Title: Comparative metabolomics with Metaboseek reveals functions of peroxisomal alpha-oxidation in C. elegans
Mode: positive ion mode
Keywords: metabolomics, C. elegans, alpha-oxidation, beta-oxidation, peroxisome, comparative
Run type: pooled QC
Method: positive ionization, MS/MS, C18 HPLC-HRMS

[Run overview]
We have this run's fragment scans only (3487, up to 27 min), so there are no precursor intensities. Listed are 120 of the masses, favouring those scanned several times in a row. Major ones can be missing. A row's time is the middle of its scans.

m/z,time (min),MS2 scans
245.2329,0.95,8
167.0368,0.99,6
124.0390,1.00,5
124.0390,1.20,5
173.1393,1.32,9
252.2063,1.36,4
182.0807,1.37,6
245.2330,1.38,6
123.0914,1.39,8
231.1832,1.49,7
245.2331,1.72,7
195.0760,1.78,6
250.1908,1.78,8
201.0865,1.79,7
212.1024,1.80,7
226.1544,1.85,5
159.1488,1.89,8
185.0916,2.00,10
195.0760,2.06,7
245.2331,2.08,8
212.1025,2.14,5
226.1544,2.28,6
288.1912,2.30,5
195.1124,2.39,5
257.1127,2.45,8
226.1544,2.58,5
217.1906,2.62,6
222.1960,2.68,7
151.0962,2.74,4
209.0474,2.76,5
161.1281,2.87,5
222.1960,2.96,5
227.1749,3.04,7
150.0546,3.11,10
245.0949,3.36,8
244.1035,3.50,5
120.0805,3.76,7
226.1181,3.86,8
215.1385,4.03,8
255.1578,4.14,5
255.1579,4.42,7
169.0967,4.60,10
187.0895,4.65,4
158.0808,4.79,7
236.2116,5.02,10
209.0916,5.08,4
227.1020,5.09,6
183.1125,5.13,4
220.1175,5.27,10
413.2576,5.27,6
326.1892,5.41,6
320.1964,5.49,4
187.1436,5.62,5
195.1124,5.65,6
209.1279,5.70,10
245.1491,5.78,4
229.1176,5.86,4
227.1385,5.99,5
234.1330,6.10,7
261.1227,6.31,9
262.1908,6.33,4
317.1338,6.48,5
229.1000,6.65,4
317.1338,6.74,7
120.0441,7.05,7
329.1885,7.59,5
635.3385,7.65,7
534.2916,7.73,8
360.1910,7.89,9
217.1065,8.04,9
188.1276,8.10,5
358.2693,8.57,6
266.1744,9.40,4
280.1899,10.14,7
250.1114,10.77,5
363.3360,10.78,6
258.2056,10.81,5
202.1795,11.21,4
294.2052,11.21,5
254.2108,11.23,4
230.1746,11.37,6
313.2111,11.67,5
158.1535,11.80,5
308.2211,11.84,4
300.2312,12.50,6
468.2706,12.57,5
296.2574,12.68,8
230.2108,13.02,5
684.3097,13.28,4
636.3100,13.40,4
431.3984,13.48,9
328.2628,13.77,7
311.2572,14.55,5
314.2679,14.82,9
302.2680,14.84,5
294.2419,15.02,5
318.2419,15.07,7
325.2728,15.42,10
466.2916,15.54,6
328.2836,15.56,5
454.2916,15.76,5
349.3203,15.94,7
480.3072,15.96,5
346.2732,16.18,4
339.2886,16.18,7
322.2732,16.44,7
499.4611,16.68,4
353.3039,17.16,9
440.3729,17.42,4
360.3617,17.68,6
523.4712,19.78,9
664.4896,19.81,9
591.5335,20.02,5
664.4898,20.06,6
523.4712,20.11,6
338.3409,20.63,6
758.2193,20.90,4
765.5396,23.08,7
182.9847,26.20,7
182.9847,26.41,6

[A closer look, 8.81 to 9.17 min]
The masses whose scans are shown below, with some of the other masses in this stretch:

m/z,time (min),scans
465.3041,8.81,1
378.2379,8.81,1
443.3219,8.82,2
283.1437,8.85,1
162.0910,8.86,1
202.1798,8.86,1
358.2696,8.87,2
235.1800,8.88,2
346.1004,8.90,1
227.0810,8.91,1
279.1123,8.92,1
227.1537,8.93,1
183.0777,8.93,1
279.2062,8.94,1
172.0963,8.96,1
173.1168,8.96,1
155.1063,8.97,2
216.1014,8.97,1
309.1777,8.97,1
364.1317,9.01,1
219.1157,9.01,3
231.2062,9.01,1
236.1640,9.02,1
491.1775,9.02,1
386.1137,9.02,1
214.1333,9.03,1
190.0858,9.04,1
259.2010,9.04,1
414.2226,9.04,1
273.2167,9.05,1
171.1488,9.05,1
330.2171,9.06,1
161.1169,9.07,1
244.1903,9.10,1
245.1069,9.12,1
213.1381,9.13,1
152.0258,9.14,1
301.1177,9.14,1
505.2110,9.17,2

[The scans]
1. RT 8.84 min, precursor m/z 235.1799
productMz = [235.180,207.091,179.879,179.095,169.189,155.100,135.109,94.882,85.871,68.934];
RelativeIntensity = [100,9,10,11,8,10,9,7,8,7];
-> Ion formula probably C14H23N2O+. This scan alone may not settle the call.

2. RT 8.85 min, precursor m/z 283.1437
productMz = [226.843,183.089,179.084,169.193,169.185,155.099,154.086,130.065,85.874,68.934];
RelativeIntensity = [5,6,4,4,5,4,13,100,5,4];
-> Likely formula C17H18N2O2 ([M+H]+, ion C17H19N2O2+).
Fragment ions:
  154.086: C8H12NO2+
  130.065: C9H8N+

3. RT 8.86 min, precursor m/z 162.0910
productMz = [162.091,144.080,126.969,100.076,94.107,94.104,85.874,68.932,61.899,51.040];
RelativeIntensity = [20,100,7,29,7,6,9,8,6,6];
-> Likely formula C10H11NO ([M+H]+, ion C10H12NO+).
Fragment ions:
  162.091: precursor
  144.080: C10H10N+ (loss of H2O)
Ranked candidates for C10H11NO [M+H]+:
  Indole-3-ethanol, OCCc1c[nH]c2ccccc12 29%
  2-methyl-7,8-dihydroquinolin-8-ol, Cc1ccc2c(n1)C(O)CC=C2 3%
  something else 68%

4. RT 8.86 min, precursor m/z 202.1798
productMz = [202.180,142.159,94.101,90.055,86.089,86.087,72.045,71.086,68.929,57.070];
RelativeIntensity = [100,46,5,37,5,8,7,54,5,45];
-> Likely formula C11H23NO2 ([M+H]+, ion C11H24NO2+).
Fragment ions:
  202.180: precursor
  142.159: C9H20N+ (loss of C2H4O2)
  90.055: C3H8NO2+
  72.045: C3H6NO+
  71.086: C5H11+
  57.070: C4H9+

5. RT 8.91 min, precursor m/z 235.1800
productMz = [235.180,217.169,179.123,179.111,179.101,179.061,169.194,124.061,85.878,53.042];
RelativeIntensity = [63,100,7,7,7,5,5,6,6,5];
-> Likely formula C14H22N2O ([M+H]+, ion C14H23N2O+).
Fragment ions:
  235.180: precursor
  217.169: C14H21N2+ (loss of H2O)

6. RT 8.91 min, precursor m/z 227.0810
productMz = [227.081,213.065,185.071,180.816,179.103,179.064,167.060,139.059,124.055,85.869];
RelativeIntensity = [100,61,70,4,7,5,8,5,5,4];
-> [M+H]+ of C13H10N2O2; best candidate, uncertain: methyl 9H-pyrido[3,4-b]indole-3-carboxylate, COC(=O)c1cc2c(cn1)[nH]c1ccccc12.
Fragment ions:
  227.081: precursor
  213.065: C12H9N2O2+ (loss of CH2)
  185.071: C11H9N2O+ (loss of C2H2O)
  167.060: C11H7N2+ (loss of C2H4O2)
Ranked candidates for C13H10N2O2 [M+H]+:
  methyl 9H-pyrido[3,4-b]indole-3-carboxylate, COC(=O)c1cc2c(cn1)[nH]c1ccccc12 61%
  COC(=O)c1nccc2c1[nH]c1ccccc12 12%
  something else 27%

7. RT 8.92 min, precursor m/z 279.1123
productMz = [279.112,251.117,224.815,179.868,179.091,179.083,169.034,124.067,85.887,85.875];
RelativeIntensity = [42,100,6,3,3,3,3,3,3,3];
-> Ion formula probably C17H15N2O2+.
Fragment ions:
  279.112: precursor
  251.117: C16H15N2O+ (loss of CO)

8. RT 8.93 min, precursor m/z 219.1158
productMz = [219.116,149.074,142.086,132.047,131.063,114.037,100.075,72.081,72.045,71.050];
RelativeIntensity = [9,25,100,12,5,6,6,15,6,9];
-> Likely formula C9H18N2O2S ([M+H]+, ion C9H19N2O2S+).
Fragment ions:
  219.116: precursor
  149.074: C5H13N2OS+ (loss of C4H6O)
  142.086: C7H12NO2+ (loss of C2H7NS)
  132.047: C5H10NOS+ (loss of C4H9NO)
  131.063: C5H11N2S+ (loss of C4H8O2)
  114.037: C5H8NS+
  100.075: C5H10NO+
  72.081: C4H10N+
  72.045: C3H6NO+
  71.050: C4H7O+
Ranked candidates for C9H18N2O2S [M+H]+:
  CC(C)C(=O)NCCC(=O)NCCS (in silico) 16%
  N-[3-oxo-3-(2-sulfanylethylamino)propyl]butanamide, CCCC(=O)NCCC(=O)NCCS 8%
  something else 76%

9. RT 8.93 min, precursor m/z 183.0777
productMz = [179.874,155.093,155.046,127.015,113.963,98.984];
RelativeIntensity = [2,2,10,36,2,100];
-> [M+H]+ of C6H15O4P: Triethyl phosphate, CCOP(=O)(OCC)OCC.
Fragment ions:
  155.046: C4H12O4P+ (loss of C2H4)
  127.015: C2H8O4P+ (loss of C4H8)
  98.984: H4O4P+ (loss of C6H12)
Ranked candidates for C6H15O4P [M+H]+:
  Triethyl phosphate, CCOP(=O)(OCC)OCC 98%
  something else 2%

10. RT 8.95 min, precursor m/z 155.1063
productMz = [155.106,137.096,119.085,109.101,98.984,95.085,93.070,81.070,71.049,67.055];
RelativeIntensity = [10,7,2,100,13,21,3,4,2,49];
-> Likely formula C9H14O2 ([M+H]+, ion C9H15O2+).
Fragment ions:
  155.106: precursor
  137.096: C9H13O+ (loss of H2O)
  109.101: C8H13+ (loss of CH2O2)
  95.085: C7H11+ (loss of C2H4O2)
  81.070: C6H9+ (loss of C3H6O2)
  67.055: C5H7+ (loss of C4H8O2)

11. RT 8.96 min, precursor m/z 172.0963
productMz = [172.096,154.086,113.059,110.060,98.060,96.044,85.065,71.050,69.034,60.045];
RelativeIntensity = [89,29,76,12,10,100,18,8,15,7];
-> The ion is C8H14NO3+.
Fragment ions:
  172.096: precursor
  154.086: C8H12NO2+ (loss of H2O)
  113.059: C6H9O2+ (loss of C2H5NO)
  110.060: C6H8NO+ (loss of C2H6O2)
  98.060: C5H8NO+ (loss of C3H6O2)
  96.044: C5H6NO+ (loss of C3H8O2)
  85.065: C5H9O+ (loss of C3H5NO2)
  71.050: C4H7O+
  69.034: C4H5O+
  60.045: C2H6NO+

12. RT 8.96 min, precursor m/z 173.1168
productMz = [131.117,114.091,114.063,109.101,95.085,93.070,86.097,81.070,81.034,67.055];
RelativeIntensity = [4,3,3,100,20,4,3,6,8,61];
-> Likely formula C9H16O3 ([M+H]+, ion C9H17O3+).
Fragment ions:
  109.101: C8H13+ (loss of CH2O2 + H2O)
  95.085: C7H11+ (loss of C2H6O3)
  93.070: C7H9+
  81.070: C6H9+ (loss of C3H8O3)
  81.034: C5H5O+
  67.055: C5H7+
Ranked candidates for C9H16O3 [M+H]+:
  FA 9:1+1O, O=CCCCCCCCC(=O)O 14%
  something else 86%

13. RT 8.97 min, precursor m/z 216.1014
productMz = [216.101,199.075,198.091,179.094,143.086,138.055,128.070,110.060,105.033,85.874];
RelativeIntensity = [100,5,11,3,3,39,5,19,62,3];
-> Likely formula C13H13NO2 ([M+H]+, ion C13H14NO2+).
Fragment ions:
  216.101: precursor
  199.075: C13H11O2+ (loss of NH3)
  198.091: C13H12NO+ (loss of H2O)
  143.086: C11H11+ (loss of C2H3NO2)
  138.055: C7H8NO2+ (loss of C6H6)
  128.070: C6H10NO2+ (loss of C7H4)
  110.060: C6H8NO+
  105.033: C7H5O+
Ranked candidates for C13H13NO2 [M+H]+:
  5-phenacyl-2,3-dihydro-1H-pyridin-6-one, O=C1NCCC=C1CC(=O)c1ccccc1 50%
  3-benzoyl-1-ethenylpyrrolidin-2-one, C=CN1CCC(C(=O)c2ccccc2)C1=O 6%
  something else 44%

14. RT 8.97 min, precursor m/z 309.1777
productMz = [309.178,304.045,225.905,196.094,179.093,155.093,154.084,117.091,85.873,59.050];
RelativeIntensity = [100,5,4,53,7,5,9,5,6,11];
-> Ion formula probably C14H26N2NaO4+.
Fragment ions:
  309.178: precursor
  196.094: C8H15NNaO3+
  154.084: C6H13NNaO2+
  117.091: C6H13O2+
  59.050: C3H7O+

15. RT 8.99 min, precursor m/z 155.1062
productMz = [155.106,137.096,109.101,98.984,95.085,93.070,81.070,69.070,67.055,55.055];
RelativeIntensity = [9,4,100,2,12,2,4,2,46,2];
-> Likely formula C9H14O2 ([M+H]+, ion C9H15O2+).
Fragment ions:
  155.106: precursor
  137.096: C9H13O+ (loss of H2O)
  109.101: C8H13+ (loss of CH2O2)
  95.085: C7H11+ (loss of C2H4O2)
  81.070: C6H9+ (loss of C3H6O2)
  67.055: C5H7+ (loss of C4H8O2)

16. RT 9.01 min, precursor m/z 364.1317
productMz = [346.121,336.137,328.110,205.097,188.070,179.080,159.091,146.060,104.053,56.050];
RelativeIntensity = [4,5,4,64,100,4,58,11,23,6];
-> [M+H]+ of C17H21N3O4S; a weak lead is CSCCC(NC=O)C(=O)NC(Cc1c[nH]c2ccccc12)C(=O)O or something close to it.
Fragment ions:
  346.121: C17H20N3O3S+ (loss of H2O)
  336.137: C16H22N3O3S+ (loss of CO)
  328.110: C17H18N3O2S+ (loss of 2 H2O)
  205.097: C11H13N2O2+
  188.070: C11H10NO2+
  159.091: C10H11N2+
  146.060: C9H8NO+
  104.053: C4H10NS+
  56.050: C3H6N+

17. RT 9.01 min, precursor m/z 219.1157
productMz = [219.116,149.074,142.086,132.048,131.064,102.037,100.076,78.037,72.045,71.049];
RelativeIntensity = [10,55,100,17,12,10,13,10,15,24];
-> The ion is C9H19N2O2S+.
Fragment ions:
  219.116: precursor
  149.074: C5H13N2OS+ (loss of C4H6O)
  142.086: C7H12NO2+ (loss of C2H7NS)
  132.048: C5H10NOS+ (loss of C4H9NO)
  131.064: C5H11N2S+ (loss of C4H8O2)
  102.037: C4H8NS+
  100.076: C5H10NO+
  78.037: C2H8NS+
  72.045: C3H6NO+
  71.049: C4H7O+

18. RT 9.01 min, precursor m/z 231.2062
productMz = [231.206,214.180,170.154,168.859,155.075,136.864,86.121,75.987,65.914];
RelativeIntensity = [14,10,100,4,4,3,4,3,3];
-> Likely formula C12H26N2O2 ([M+H]+, ion C12H27N2O2+).
Fragment ions:
  231.206: precursor
  214.180: C12H24NO2+ (loss of NH3)
  170.154: C10H20NO+ (loss of C2H7NO)
Ranked candidates for C12H26N2O2 [M+H]+:
  N-[2-(2-hydroxyethylamino)ethyl]octanamide, CCCCCCCC(=O)NCCNCCO 20%
  something else 80%

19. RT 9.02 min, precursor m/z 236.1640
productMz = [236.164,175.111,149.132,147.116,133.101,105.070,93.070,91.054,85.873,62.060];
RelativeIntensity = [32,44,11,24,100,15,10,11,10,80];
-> The ion is C14H22NO2+.
Fragment ions:
  236.164: precursor
  175.111: C12H15O+ (loss of C2H7NO)
  149.132: C11H17+ (loss of C3H5NO2)
  147.116: C11H15+ (loss of C3H7NO2)
  133.101: C10H13+
  105.070: C8H9+
  93.070: C7H9+
  91.054: C7H7+
  62.060: C2H8NO+
Ranked candidates for C14H23NO3 [M+H-H2O]+:
  CCC=CCC1C(=O)CCC1CC(=O)NCCO (in silico) 13%
  something else 87%

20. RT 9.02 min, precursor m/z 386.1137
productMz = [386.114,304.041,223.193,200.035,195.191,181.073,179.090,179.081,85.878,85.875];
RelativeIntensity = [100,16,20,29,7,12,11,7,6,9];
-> Elutes with scan 16, and together they fit one molecule, C17H21N3O4S, as [M+H]+ there and [M+Na]+ here. That would make the ion C17H21N3NaO4S+.

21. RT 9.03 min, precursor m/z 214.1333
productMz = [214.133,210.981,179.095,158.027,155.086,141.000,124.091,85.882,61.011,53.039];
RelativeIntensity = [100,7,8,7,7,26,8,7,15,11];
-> Neutral losses: H2O + NH3 to 179.095. No formula scored well. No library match.

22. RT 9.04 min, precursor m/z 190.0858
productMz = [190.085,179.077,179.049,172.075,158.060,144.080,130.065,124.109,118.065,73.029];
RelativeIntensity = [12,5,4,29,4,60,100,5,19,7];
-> Likely formula C11H11NO2 ([M+H]+, ion C11H12NO2+).
Fragment ions:
  190.085: precursor
  172.075: C11H10NO+ (loss of H2O)
  158.060: C10H8NO+ (loss of CH4O)
  144.080: C10H10N+ (loss of CH2O2)
  130.065: C9H8N+ (loss of C2H4O2)
  118.065: C8H8N+ (loss of C3H4O2)
  73.029: C3H5O2+
Ranked candidates for C11H11NO2 [M+H]+:
  2-hydroxy-3-(1H-indol-3-yl)propanal, O=CC(O)Cc1c[nH]c2ccccc12 13%
  2-hydroxy-3-(1H-indol-2-yl)propanal, O=CC(O)Cc1cc2ccccc2[nH]1 5%
  something else 82%

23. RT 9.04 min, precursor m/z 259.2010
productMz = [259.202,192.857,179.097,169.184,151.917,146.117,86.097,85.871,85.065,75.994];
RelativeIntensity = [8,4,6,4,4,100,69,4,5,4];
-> Candidate ion formulas, none certain: C13H27N2O3+ 0.53. If right, neutral C13H26N2O3, [M+H]+. If C13H27N2O3+: peaks explained: 146.117 C7H16NO2+, 86.097 C5H12N+, 85.065 C5H9O+. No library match.

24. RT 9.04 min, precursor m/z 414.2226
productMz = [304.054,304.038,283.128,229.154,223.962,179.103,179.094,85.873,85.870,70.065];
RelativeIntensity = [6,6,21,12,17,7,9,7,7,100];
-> Ion formula probably C19H32N3O7+.
Fragment ions:
  283.128: C13H19N2O5+
  229.154: C11H21N2O3+
  179.103: C6H15N2O4+
  70.065: C4H8N+

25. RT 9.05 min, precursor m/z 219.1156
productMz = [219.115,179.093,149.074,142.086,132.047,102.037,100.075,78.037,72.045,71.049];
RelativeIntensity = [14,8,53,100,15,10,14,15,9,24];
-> Likely formula C9H18N2O2S ([M+H]+, ion C9H19N2O2S+).
Fragment ions:
  219.115: precursor
  149.074: C5H13N2OS+ (loss of C4H6O)
  142.086: C7H12NO2+ (loss of C2H7NS)
  132.047: C5H10NOS+ (loss of C4H9NO)
  102.037: C4H8NS+
  100.075: C5H10NO+
  78.037: C2H8NS+
  72.045: C3H6NO+
  71.049: C4H7O+
Ranked candidates for C9H18N2O2S [M+H]+:
  CC(C)C(=O)NCCC(=O)NCCS (in silico) 16%
  N-[3-oxo-3-(2-sulfanylethylamino)propyl]butanamide, CCCC(=O)NCCC(=O)NCCS 8%
  something else 76%

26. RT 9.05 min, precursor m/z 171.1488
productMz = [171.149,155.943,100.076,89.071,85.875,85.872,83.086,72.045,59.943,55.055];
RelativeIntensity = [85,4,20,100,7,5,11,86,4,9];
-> Likely formula C9H18N2O ([M+H]+, ion C9H19N2O+).
Fragment ions:
  171.149: precursor
  100.076: C5H10NO+ (loss of C4H9N)
  89.071: C3H9N2O+ (loss of C6H10)
  83.086: C6H11+ (loss of C3H8N2O)
  72.045: C3H6NO+ (loss of C6H13N)
  55.055: C4H7+
Ranked candidates for C9H18N2O [M+H]+:
  3-Cyclohexyl-1,1-dimethylurea, CN(C)C(=O)NC1CCCCC1 27%
  something else 73%

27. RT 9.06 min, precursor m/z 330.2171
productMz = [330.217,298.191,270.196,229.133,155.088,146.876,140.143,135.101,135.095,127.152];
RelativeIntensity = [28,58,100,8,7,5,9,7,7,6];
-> Neutral losses: CH4O to 298.191, C2H4O2 to 270.196. Candidate ion formulas, none certain: C19H28N3O2+ 0.56. If right, neutral C19H27N3O2, [M+H]+. If C19H28N3O2+: fragments: 298.191 C18H24N3O+, 270.196 C17H24N3+, 229.133 C14H17N2O+, 140.143 C9H18N+. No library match.

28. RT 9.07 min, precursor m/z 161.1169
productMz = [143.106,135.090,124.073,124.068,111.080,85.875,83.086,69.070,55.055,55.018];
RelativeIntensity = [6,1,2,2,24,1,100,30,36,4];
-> Likely formula C8H16O3 ([M+H]+, ion C8H17O3+).
Fragment ions:
  143.106: C8H15O2+ (loss of H2O)
  111.080: C7H11O+
  83.086: C6H11+ (loss of C2H6O3)
  69.070: C5H9+ (loss of C3H8O3)
  55.055: C4H7+

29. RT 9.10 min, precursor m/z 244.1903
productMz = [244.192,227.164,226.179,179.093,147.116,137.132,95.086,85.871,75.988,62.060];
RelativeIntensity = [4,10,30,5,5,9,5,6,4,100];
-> Likely formula C13H25NO3 ([M+H]+, ion C13H26NO3+).
Fragment ions:
  244.192: precursor
  227.164: C13H23O3+ (loss of NH3)
  226.179: C13H24NO2+ (loss of H2O)
  147.116: C11H15+
  137.132: C10H17+
  95.086: C7H11+
  62.060: C2H8NO+
Ranked candidates for C13H25NO3 [M+H]+:
  CC(=O)CCCCCCCCC(=O)NCCO (in silico) 13%
  something else 87%

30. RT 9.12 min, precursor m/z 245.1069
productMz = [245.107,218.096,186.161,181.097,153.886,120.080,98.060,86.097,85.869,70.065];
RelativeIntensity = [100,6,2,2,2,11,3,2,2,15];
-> Neutral losses: HCN to 218.096. By mass alone: 120.080 C8H10N+, 86.097 C5H12N+, 70.065 C4H8N+. Commonly read as 120.080 (phenylalanine immonium), 70.065 (proline immonium), though other structures fit. Candidate ion formulas, none certain: C17H13N2+ 0.53. If right, neutral C17H12N2, [M+H]+. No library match.

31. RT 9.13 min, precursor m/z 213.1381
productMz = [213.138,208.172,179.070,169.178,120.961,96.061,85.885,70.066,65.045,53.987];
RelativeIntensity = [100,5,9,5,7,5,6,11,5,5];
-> Likely formula C14H16N2 ([M+H]+, ion C14H17N2+).

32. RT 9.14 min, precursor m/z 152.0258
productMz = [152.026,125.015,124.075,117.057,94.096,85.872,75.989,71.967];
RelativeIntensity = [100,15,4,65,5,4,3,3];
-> Likely formula C8H6ClN ([M+H]+, ion C8H7ClN+).
Fragment ions:
  152.026: precursor
  125.015: C7H6Cl+ (loss of HCN)
  117.057: C8H7N+•
Ranked candidates for C8H6ClN [M+H]+:
  6-chloro-1H-indole, Clc1ccc2cc[nH]c2c1 35%
  4-chloro-1H-cyclopenta[b]pyridine, Clc1cc[nH]c2cccc1-2 4%
  something else 61%

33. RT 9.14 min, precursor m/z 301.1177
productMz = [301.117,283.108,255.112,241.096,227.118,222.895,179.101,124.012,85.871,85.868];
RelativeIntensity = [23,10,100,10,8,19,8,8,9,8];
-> The ion is C16H17N2O4+.
Fragment ions:
  301.117: precursor
  283.108: C16H15N2O3+ (loss of H2O)
  255.112: C15H15N2O2+ (loss of CH2O2)
  241.096: C14H13N2O2+ (loss of C2H4O2)
  227.118: C14H15N2O+ (loss of C2H2O3)

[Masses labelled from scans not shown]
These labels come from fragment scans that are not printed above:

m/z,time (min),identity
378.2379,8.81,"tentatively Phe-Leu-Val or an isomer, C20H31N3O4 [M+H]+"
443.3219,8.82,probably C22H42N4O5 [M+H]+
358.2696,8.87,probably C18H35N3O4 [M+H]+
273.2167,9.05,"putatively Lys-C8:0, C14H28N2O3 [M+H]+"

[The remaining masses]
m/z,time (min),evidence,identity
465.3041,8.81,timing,probably [M+Na]+ of the molecule that gives 443.3219 (C22H42N4O5)
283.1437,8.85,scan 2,probably C17H18N2O2 [M+H]+
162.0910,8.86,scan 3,probably C10H11NO [M+H]+
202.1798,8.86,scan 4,probably C11H23NO2 [M+H]+
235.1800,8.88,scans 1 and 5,probably C14H22N2O [M+H]+
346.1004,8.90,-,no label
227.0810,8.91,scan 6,"tentatively methyl 9H-pyrido[3,4-b]indole-3-carboxylate, C13H10N2O2 [M+H]+"
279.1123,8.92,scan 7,tentatively C17H15N2O2+
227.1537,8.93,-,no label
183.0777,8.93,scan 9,"Triethyl phosphate, C6H15O4P [M+H]+, usually a lab contaminant"
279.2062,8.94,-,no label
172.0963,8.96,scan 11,C8H14NO3+
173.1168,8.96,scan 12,probably C9H16O3 [M+H]+
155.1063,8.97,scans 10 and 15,probably C9H14O2 [M+H]+
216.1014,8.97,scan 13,probably C13H13NO2 [M+H]+
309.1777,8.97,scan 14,tentatively C14H26N2NaO4+
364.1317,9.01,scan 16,"tentatively CSCCC(NC=O)C(=O)NC(Cc1c[nH]c2ccccc12)C(=O)O or an isomer, C17H21N3O4S [M+H]+"
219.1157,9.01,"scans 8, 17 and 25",probably C9H18N2O2S [M+H]+
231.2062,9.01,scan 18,probably C12H26N2O2 [M+H]+
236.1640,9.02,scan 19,C14H22NO2+
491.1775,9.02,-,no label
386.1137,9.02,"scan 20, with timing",probably [M+Na]+ of the molecule that gives 364.1317 (tentatively CSCCC(NC=O)C(=O)NC(Cc1c[nH]c2ccccc12)C(=O)O or an isomer)
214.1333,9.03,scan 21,no label
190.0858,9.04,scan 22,probably C11H11NO2 [M+H]+
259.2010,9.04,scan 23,no label
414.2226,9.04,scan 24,tentatively C19H32N3O7+
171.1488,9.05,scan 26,probably C9H18N2O [M+H]+
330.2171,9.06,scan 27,no label
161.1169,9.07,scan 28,probably C8H16O3 [M+H]+
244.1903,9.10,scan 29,probably C13H25NO3 [M+H]+
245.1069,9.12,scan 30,no label
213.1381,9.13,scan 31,probably C14H16N2 [M+H]+
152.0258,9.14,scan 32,probably C8H6ClN [M+H]+
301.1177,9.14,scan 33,C16H17N2O4+
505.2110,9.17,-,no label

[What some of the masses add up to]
- At 8.82 min, 2 masses probably come from one molecule, C22H42N4O5: 443.3219 [M+H]+ and 465.3041 [M+Na]+.
- At 9.01 min, 2 masses probably come from one molecule, tentatively CSCCC(NC=O)C(=O)NC(Cc1c[nH]c2ccccc12)C(=O)O or an isomer (C17H21N3O4S): 364.1317 [M+H]+ and 386.1137 [M+Na]+.